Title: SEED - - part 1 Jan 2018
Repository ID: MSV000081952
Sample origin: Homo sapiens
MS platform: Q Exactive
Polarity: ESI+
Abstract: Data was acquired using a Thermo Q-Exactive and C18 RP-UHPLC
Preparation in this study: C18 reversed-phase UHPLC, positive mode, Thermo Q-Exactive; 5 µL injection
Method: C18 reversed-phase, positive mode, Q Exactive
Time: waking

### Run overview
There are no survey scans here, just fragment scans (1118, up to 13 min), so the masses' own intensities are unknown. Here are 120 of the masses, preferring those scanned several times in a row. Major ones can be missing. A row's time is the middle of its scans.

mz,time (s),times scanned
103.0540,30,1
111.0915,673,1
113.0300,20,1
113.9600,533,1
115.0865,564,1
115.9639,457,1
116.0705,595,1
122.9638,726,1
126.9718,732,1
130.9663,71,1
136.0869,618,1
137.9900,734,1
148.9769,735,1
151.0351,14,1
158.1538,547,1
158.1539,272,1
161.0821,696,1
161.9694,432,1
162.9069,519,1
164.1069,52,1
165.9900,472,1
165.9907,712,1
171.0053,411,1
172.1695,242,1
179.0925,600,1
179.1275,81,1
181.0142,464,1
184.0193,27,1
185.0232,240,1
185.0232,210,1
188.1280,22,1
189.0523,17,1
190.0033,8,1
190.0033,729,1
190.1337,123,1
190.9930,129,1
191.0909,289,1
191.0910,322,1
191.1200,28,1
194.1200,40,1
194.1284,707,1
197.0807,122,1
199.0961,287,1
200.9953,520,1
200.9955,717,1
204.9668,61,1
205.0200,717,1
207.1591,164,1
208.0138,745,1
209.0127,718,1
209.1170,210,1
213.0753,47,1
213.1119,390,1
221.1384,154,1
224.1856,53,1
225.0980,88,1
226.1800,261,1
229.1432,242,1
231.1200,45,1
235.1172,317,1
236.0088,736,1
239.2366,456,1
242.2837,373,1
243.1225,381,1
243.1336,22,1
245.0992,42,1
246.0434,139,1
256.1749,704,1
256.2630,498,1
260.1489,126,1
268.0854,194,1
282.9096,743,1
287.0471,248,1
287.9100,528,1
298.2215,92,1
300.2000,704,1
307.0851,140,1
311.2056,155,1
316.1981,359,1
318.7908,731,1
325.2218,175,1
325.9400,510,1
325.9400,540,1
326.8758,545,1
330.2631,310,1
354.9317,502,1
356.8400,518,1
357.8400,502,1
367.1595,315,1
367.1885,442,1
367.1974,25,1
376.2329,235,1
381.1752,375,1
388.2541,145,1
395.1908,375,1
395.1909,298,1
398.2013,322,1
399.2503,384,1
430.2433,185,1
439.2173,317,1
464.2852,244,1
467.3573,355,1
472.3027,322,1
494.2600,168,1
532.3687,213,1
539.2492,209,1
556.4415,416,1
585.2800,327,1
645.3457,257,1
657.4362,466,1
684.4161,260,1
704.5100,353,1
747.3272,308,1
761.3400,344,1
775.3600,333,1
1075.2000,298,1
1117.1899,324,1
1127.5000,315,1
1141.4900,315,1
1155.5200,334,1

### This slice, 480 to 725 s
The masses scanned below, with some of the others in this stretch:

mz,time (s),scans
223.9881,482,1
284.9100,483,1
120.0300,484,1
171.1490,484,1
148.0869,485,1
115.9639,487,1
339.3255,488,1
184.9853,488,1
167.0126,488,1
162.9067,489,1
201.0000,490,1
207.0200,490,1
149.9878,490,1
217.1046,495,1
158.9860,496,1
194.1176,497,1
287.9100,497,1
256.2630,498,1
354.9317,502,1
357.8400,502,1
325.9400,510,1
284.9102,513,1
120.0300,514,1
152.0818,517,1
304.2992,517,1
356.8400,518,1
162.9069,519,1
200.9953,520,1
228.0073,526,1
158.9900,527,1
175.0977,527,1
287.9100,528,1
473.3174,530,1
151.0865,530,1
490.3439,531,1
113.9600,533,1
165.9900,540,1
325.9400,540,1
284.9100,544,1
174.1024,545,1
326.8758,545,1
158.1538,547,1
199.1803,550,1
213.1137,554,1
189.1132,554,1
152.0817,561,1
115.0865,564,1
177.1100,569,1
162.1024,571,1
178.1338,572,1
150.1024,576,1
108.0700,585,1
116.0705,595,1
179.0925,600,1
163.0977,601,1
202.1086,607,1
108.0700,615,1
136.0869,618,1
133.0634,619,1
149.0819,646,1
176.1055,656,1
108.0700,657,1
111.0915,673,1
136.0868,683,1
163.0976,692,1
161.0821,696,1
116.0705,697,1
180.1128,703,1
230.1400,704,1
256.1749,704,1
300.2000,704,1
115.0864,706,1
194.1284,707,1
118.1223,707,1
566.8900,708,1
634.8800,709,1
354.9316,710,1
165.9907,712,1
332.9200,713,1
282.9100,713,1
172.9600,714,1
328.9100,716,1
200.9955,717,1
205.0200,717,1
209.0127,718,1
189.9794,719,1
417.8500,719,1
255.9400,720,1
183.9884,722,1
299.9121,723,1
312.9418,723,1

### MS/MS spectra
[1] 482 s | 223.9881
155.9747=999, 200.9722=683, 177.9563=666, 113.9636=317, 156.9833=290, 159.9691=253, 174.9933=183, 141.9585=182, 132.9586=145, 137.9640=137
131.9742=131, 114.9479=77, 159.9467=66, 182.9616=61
Likely inorganic or metal-containing ion. Confidence 0.80.

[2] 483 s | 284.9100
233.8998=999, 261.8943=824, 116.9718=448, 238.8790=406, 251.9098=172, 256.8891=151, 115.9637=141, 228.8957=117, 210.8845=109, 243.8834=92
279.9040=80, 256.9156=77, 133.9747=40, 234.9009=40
Likely inorganic or metal-containing ion. Confidence 0.80.

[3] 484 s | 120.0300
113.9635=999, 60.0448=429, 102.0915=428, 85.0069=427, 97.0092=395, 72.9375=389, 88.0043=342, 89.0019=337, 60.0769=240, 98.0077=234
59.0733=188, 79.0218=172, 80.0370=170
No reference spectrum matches. No formula scored well. Neutral losses: CH4O to 88.0043. By mass alone: 60.0448 C2H6NO+.

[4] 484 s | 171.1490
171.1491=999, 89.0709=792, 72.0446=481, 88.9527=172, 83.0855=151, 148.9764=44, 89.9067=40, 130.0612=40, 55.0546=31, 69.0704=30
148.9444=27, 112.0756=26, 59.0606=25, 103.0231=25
Tentatively 3-Cyclohexyl-1,1-dimethylurea, CN(C)C(=O)NC1CCCCC1 (C9H18N2O, [M+H]+). Confidence 0.55.
Structure candidates for C9H18N2O [M+H]+, most likely first:
  3-Cyclohexyl-1,1-dimethylurea, CN(C)C(=O)NC1CCCCC1 0.55
  something else 0.45
Fragment ions:
  171.1491 C9H19N2O+ (precursor)
  89.0709 C3H9N2O+ (loss of C6H10)
  83.0855 C6H11+ (loss of C3H8N2O)
  72.0446 C3H6NO+ (loss of C6H13N)

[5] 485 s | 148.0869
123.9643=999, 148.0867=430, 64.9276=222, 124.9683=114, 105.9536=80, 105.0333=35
Best ion formula, uncertain: C8H10N3+. This ion alone may not settle the call. Some main peaks are unassigned, so the spectrum may be mixed.

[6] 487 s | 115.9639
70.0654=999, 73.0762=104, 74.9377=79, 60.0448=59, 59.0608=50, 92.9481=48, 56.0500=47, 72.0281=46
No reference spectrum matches. No formula scored well.

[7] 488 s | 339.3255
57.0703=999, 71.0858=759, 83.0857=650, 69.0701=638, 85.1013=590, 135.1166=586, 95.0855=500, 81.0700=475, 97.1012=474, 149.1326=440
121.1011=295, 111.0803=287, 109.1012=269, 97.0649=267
Ion C22H43O2+, likely [M+H-H2O]+ of C22H44O3; structure open. Confidence 0.83.
Fragment ions:
  149.1326 C11H17+
  135.1166 C10H15+
  121.1011 C9H13+
  111.0803 C7H11O+
  109.1012 C8H13+
  97.1012 C7H13+
  97.0649 C6H9O+
  95.0855 C7H11+
  85.1013 C6H13+
  83.0857 C6H11+
  81.0700 C6H9+
  71.0858 C5H11+
  69.0701 C5H9+
  57.0703 C4H9+

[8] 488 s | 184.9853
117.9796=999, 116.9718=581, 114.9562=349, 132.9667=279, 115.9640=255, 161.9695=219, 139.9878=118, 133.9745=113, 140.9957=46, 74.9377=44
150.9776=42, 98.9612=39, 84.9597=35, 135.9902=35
Likely inorganic or metal-containing ion. Confidence 0.80.

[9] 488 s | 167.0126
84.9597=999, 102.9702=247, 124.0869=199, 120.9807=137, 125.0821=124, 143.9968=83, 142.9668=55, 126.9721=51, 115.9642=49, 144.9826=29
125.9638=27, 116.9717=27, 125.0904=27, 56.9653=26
Likely inorganic or metal-containing ion. Confidence 0.80.

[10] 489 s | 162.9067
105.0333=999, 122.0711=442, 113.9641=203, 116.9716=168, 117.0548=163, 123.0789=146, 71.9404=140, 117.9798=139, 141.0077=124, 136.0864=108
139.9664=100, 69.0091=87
Likely inorganic or metal-containing ion. A better scan would help confirm this. Confidence 0.78.

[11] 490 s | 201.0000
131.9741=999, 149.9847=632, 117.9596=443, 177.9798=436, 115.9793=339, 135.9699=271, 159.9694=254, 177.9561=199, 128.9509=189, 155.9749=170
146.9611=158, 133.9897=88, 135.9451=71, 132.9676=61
Likely inorganic or metal-containing ion. Confidence 0.80.

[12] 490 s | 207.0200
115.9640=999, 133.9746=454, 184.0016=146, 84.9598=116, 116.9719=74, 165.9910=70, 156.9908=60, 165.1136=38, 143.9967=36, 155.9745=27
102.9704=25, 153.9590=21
Likely inorganic or metal-containing ion. A better scan would help confirm this. Confidence 0.78.

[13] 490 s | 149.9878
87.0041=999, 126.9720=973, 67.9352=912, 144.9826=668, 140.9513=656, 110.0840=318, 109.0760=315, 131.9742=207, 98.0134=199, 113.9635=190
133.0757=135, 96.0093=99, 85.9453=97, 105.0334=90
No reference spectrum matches. No formula scored well.

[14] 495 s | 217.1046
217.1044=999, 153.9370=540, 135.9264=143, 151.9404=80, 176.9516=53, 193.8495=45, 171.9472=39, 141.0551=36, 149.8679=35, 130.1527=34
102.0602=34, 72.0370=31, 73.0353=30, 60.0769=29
Likely inorganic or metal-containing ion. Confidence 0.80.

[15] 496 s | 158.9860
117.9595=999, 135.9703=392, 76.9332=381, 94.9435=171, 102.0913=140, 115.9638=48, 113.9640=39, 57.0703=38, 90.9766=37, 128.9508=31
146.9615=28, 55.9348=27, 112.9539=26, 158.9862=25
Likely inorganic or metal-containing ion. Confidence 0.80.

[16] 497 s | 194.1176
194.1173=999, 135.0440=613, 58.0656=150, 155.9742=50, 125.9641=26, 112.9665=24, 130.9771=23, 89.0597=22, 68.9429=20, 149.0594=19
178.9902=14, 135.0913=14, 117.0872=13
Ion C11H16NO2+, likely [M+H]+ of C11H15NO2; structure open. A better scan would help confirm this. Confidence 0.91.
Fragment ions:
  194.1173 C11H16NO2+ (precursor)
  135.0440 C8H7O2+ (loss of C3H9N)
  58.0656 C3H8N+ (loss of C8H8O2)

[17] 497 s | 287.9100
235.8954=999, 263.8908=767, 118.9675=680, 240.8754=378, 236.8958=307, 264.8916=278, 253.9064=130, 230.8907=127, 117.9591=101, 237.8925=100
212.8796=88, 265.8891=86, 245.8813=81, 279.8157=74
Likely inorganic or metal-containing ion. Confidence 0.80.

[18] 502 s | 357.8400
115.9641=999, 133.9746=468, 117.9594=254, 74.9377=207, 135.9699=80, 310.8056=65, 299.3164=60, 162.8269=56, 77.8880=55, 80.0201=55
Likely inorganic or metal-containing ion. Confidence 0.80.

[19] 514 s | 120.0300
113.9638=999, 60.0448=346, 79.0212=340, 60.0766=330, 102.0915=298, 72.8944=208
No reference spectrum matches. No formula scored well. By mass alone: 60.0448 C2H6NO+.

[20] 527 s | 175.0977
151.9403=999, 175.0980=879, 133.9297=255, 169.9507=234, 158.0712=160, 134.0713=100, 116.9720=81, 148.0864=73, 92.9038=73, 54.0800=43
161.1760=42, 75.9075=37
Best ion formula, uncertain: C9H11N4+. This ion alone may not settle the call.

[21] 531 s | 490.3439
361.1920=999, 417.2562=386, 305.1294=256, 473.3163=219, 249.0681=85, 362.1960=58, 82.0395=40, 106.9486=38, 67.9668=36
Best ion formula, uncertain: C29H49NO3P+. Confidence 0.78.
Fragment ions:
  473.3163 C29H46O3P+ (loss of NH3)
  417.2562 C25H38O3P+ (loss of C4H11N)
  361.1920 C21H30O3P+ (loss of C8H19N)
  305.1294 C17H22O3P+ (loss of C12H27N)
  249.0681 C13H14O3P+

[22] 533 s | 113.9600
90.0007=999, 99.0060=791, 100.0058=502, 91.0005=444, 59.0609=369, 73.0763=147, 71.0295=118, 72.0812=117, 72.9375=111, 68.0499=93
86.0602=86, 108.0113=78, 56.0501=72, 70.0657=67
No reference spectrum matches. No formula scored well.

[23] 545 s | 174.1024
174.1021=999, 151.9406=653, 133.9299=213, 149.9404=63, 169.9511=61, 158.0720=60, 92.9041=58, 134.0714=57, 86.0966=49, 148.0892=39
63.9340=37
Best ion formula, uncertain: C10H12N3+. The call may need more than this one scan.

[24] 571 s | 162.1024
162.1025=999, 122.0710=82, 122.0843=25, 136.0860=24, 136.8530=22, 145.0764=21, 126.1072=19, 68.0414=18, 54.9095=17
Composition C9H12N3+; not identified further. A better scan would help confirm this. Confidence 0.98.
Fragment ions:
  162.1025 C9H12N3+ (precursor)
  145.0764 C9H9N2+ (loss of NH3)
  136.0860 C7H10N3+ (loss of C2H2)
  122.0843 C7H10N2+•
  122.0710 C6H8N3+ (loss of C3H4)

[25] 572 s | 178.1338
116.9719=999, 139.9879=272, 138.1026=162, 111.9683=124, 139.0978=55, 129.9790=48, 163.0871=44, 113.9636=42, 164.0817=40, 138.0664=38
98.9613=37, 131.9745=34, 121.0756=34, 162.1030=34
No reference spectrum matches. No formula scored well. By mass alone: 138.1026 C7H12N3+.

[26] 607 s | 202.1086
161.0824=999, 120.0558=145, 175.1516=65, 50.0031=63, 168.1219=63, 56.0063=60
Best ion formula, uncertain: C10H12N5+. Confidence 0.85.
Fragment ions:
  161.0824 C8H9N4+ (loss of C2H3N)
  120.0558 C6H6N3+ (loss of C4H6N2)
  50.0031 C3N+ (loss of C7H12N4)

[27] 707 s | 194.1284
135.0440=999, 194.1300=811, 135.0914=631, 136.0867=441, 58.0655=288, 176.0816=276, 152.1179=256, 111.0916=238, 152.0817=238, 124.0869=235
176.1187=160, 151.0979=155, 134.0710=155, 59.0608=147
Best ion formula, uncertain: C10H16N3O+. Confidence 0.52.
Fragment ions:
  194.1300 C10H16N3O+ (precursor)
  176.1187 C10H14N3+ (loss of H2O)
  152.1179 C8H14N3+ (loss of C2H2O)
  152.0817 C7H10N3O+ (loss of C3H6)
  136.0867 C7H10N3+ (loss of C3H6O)
  135.0914 C8H11N2+ (loss of C2H5NO)
  134.0710 C7H8N3+ (loss of C3H8O)
  124.0869 C6H10N3+ (loss of C4H6O)
  111.0916 C6H11N2+ (loss of C4H5NO)
  59.0608 C2H7N2+ (loss of C8H9NO)
  58.0655 C3H8N+ (loss of C7H8N2O)

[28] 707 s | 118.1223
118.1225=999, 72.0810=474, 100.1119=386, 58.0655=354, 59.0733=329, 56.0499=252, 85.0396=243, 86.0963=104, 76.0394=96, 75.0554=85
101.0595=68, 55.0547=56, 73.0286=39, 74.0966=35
Likely N,N-Diethylethanolamine, CCN(CC)CCO (C6H15NO, [M+H]+). Confidence 0.79. Class: Organonitrogen compounds.
Structure candidates for C6H15NO [M+H]+, most likely first:
  N,N-Diethylethanolamine, CCN(CC)CCO 0.79
  something else 0.21
Fragment ions:
  118.1225 C6H16NO+ (precursor)
  100.1119 C6H14N+ (loss of H2O)
  86.0963 C5H12N+ (loss of CH4O)
  74.0966 C4H12N+ (loss of C2H4O)
  72.0810 C4H10N+ (loss of C2H6O)
  58.0655 C3H8N+ (loss of C3H8O)
  56.0499 C3H6N+
  55.0547 C4H7+

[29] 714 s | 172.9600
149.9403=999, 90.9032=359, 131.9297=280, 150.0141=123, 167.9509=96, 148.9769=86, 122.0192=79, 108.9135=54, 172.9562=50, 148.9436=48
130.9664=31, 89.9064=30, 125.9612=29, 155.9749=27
Likely inorganic or metal-containing ion. Confidence 0.80.

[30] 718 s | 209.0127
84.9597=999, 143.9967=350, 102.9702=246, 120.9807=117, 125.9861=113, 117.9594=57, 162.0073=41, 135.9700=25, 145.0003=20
Likely inorganic or metal-containing ion. Confidence 0.80.

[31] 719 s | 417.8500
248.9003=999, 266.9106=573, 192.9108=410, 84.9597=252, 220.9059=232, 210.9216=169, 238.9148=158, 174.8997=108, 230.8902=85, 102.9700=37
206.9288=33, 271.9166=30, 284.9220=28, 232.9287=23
Likely inorganic or metal-containing ion. Confidence 0.80.

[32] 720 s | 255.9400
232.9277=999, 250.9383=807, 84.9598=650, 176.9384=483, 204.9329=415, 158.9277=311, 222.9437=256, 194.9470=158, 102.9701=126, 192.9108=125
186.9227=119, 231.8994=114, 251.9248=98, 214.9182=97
Likely inorganic or metal-containing ion. Confidence 0.80.

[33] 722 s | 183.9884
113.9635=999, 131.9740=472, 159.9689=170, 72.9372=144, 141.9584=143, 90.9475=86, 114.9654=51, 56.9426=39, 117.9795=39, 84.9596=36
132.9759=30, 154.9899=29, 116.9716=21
Likely inorganic or metal-containing ion. Confidence 0.80.

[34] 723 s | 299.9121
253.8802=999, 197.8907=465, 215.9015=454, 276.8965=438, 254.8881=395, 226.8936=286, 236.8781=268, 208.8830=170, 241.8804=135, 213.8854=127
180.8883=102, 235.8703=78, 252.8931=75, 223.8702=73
Likely inorganic or metal-containing ion. Confidence 0.80.

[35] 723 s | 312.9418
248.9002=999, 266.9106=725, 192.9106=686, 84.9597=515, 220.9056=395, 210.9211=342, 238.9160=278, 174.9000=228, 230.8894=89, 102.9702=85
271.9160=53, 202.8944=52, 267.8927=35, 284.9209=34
Likely inorganic or metal-containing ion. Confidence 0.80.

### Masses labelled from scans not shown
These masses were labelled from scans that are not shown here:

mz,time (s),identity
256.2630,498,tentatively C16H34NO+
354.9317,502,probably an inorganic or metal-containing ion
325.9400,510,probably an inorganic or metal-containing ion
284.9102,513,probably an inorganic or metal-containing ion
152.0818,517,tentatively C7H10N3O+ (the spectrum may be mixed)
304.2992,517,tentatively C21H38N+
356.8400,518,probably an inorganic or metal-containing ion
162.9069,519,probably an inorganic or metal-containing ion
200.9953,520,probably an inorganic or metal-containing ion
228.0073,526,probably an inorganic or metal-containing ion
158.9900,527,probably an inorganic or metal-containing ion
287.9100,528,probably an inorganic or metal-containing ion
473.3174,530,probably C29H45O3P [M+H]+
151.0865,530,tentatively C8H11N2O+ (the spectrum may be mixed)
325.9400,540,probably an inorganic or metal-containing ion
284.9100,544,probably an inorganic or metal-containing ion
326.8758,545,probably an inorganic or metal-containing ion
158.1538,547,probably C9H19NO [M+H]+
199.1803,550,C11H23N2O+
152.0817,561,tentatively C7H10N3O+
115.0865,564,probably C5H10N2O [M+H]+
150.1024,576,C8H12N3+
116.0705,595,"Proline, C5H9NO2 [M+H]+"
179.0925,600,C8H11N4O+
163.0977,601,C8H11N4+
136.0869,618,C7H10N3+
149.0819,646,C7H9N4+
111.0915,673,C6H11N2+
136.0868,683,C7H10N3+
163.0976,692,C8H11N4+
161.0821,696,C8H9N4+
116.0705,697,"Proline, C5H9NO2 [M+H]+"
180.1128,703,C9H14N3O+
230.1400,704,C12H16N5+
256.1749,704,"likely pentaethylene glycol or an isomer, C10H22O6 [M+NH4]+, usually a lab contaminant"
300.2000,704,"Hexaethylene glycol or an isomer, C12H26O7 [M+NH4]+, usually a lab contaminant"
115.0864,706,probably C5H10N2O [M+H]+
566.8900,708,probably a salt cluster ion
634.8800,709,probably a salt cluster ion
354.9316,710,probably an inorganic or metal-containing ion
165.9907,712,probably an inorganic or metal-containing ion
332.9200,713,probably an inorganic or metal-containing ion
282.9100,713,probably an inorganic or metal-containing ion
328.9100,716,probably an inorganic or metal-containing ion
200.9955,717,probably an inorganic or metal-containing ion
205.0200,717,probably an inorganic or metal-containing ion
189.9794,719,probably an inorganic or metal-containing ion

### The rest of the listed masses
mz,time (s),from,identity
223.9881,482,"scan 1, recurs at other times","probably an inorganic or metal-containing ion (perhaps background, or a peak's tail)"
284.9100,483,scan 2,probably an inorganic or metal-containing ion
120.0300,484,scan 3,not assigned
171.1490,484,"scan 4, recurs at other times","tentatively 3-Cyclohexyl-1,1-dimethylurea, C9H18N2O [M+H]+ (perhaps background, or a peak's tail)"
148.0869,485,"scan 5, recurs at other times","tentatively C8H10N3+ (the spectrum may be mixed) (perhaps background, or a peak's tail)"
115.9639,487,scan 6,not assigned
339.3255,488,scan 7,probably C22H44O3 [M+H-H2O]+
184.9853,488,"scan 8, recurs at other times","probably an inorganic or metal-containing ion (perhaps background, or a peak's tail)"
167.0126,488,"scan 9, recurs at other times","probably an inorganic or metal-containing ion (perhaps background, or a peak's tail)"
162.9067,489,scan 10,probably an inorganic or metal-containing ion
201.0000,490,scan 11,probably an inorganic or metal-containing ion
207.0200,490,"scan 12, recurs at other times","probably an inorganic or metal-containing ion (perhaps background, or a peak's tail)"
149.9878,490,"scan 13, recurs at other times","not assigned (perhaps background, or a peak's tail)"
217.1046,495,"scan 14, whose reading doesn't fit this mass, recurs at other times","not assigned (perhaps background, or a peak's tail)"
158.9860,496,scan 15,probably an inorganic or metal-containing ion
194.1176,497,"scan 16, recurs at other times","probably C11H15NO2 [M+H]+ (perhaps background, or a peak's tail)"
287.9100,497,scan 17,probably an inorganic or metal-containing ion
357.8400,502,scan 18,probably an inorganic or metal-containing ion
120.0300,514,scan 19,not assigned
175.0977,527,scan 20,tentatively C9H11N4+
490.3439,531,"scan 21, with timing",probably [M+NH4]+ of the molecule that gives 473.3174 (C29H45O3P)
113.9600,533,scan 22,not assigned
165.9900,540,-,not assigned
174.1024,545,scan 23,tentatively C10H12N3+
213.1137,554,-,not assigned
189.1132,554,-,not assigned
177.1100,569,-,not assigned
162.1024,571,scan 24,probably C9H12N3+
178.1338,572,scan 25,not assigned
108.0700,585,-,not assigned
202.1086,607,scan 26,tentatively C10H12N5+
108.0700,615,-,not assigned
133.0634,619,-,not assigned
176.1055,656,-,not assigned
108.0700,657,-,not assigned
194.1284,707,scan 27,tentatively C10H16N3O+
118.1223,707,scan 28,"likely N,N-Diethylethanolamine, C6H15NO [M+H]+, usually a lab contaminant"
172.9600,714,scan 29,probably an inorganic or metal-containing ion
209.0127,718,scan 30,probably an inorganic or metal-containing ion
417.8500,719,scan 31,probably an inorganic or metal-containing ion
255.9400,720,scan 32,probably an inorganic or metal-containing ion
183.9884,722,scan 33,probably an inorganic or metal-containing ion
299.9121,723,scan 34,probably an inorganic or metal-containing ion
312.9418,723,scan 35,probably an inorganic or metal-containing ion

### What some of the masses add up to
- At 530 s, 2 masses probably come from one molecule, C29H45O3P: 473.3174 [M+H]+ and 490.3439 [M+NH4]+.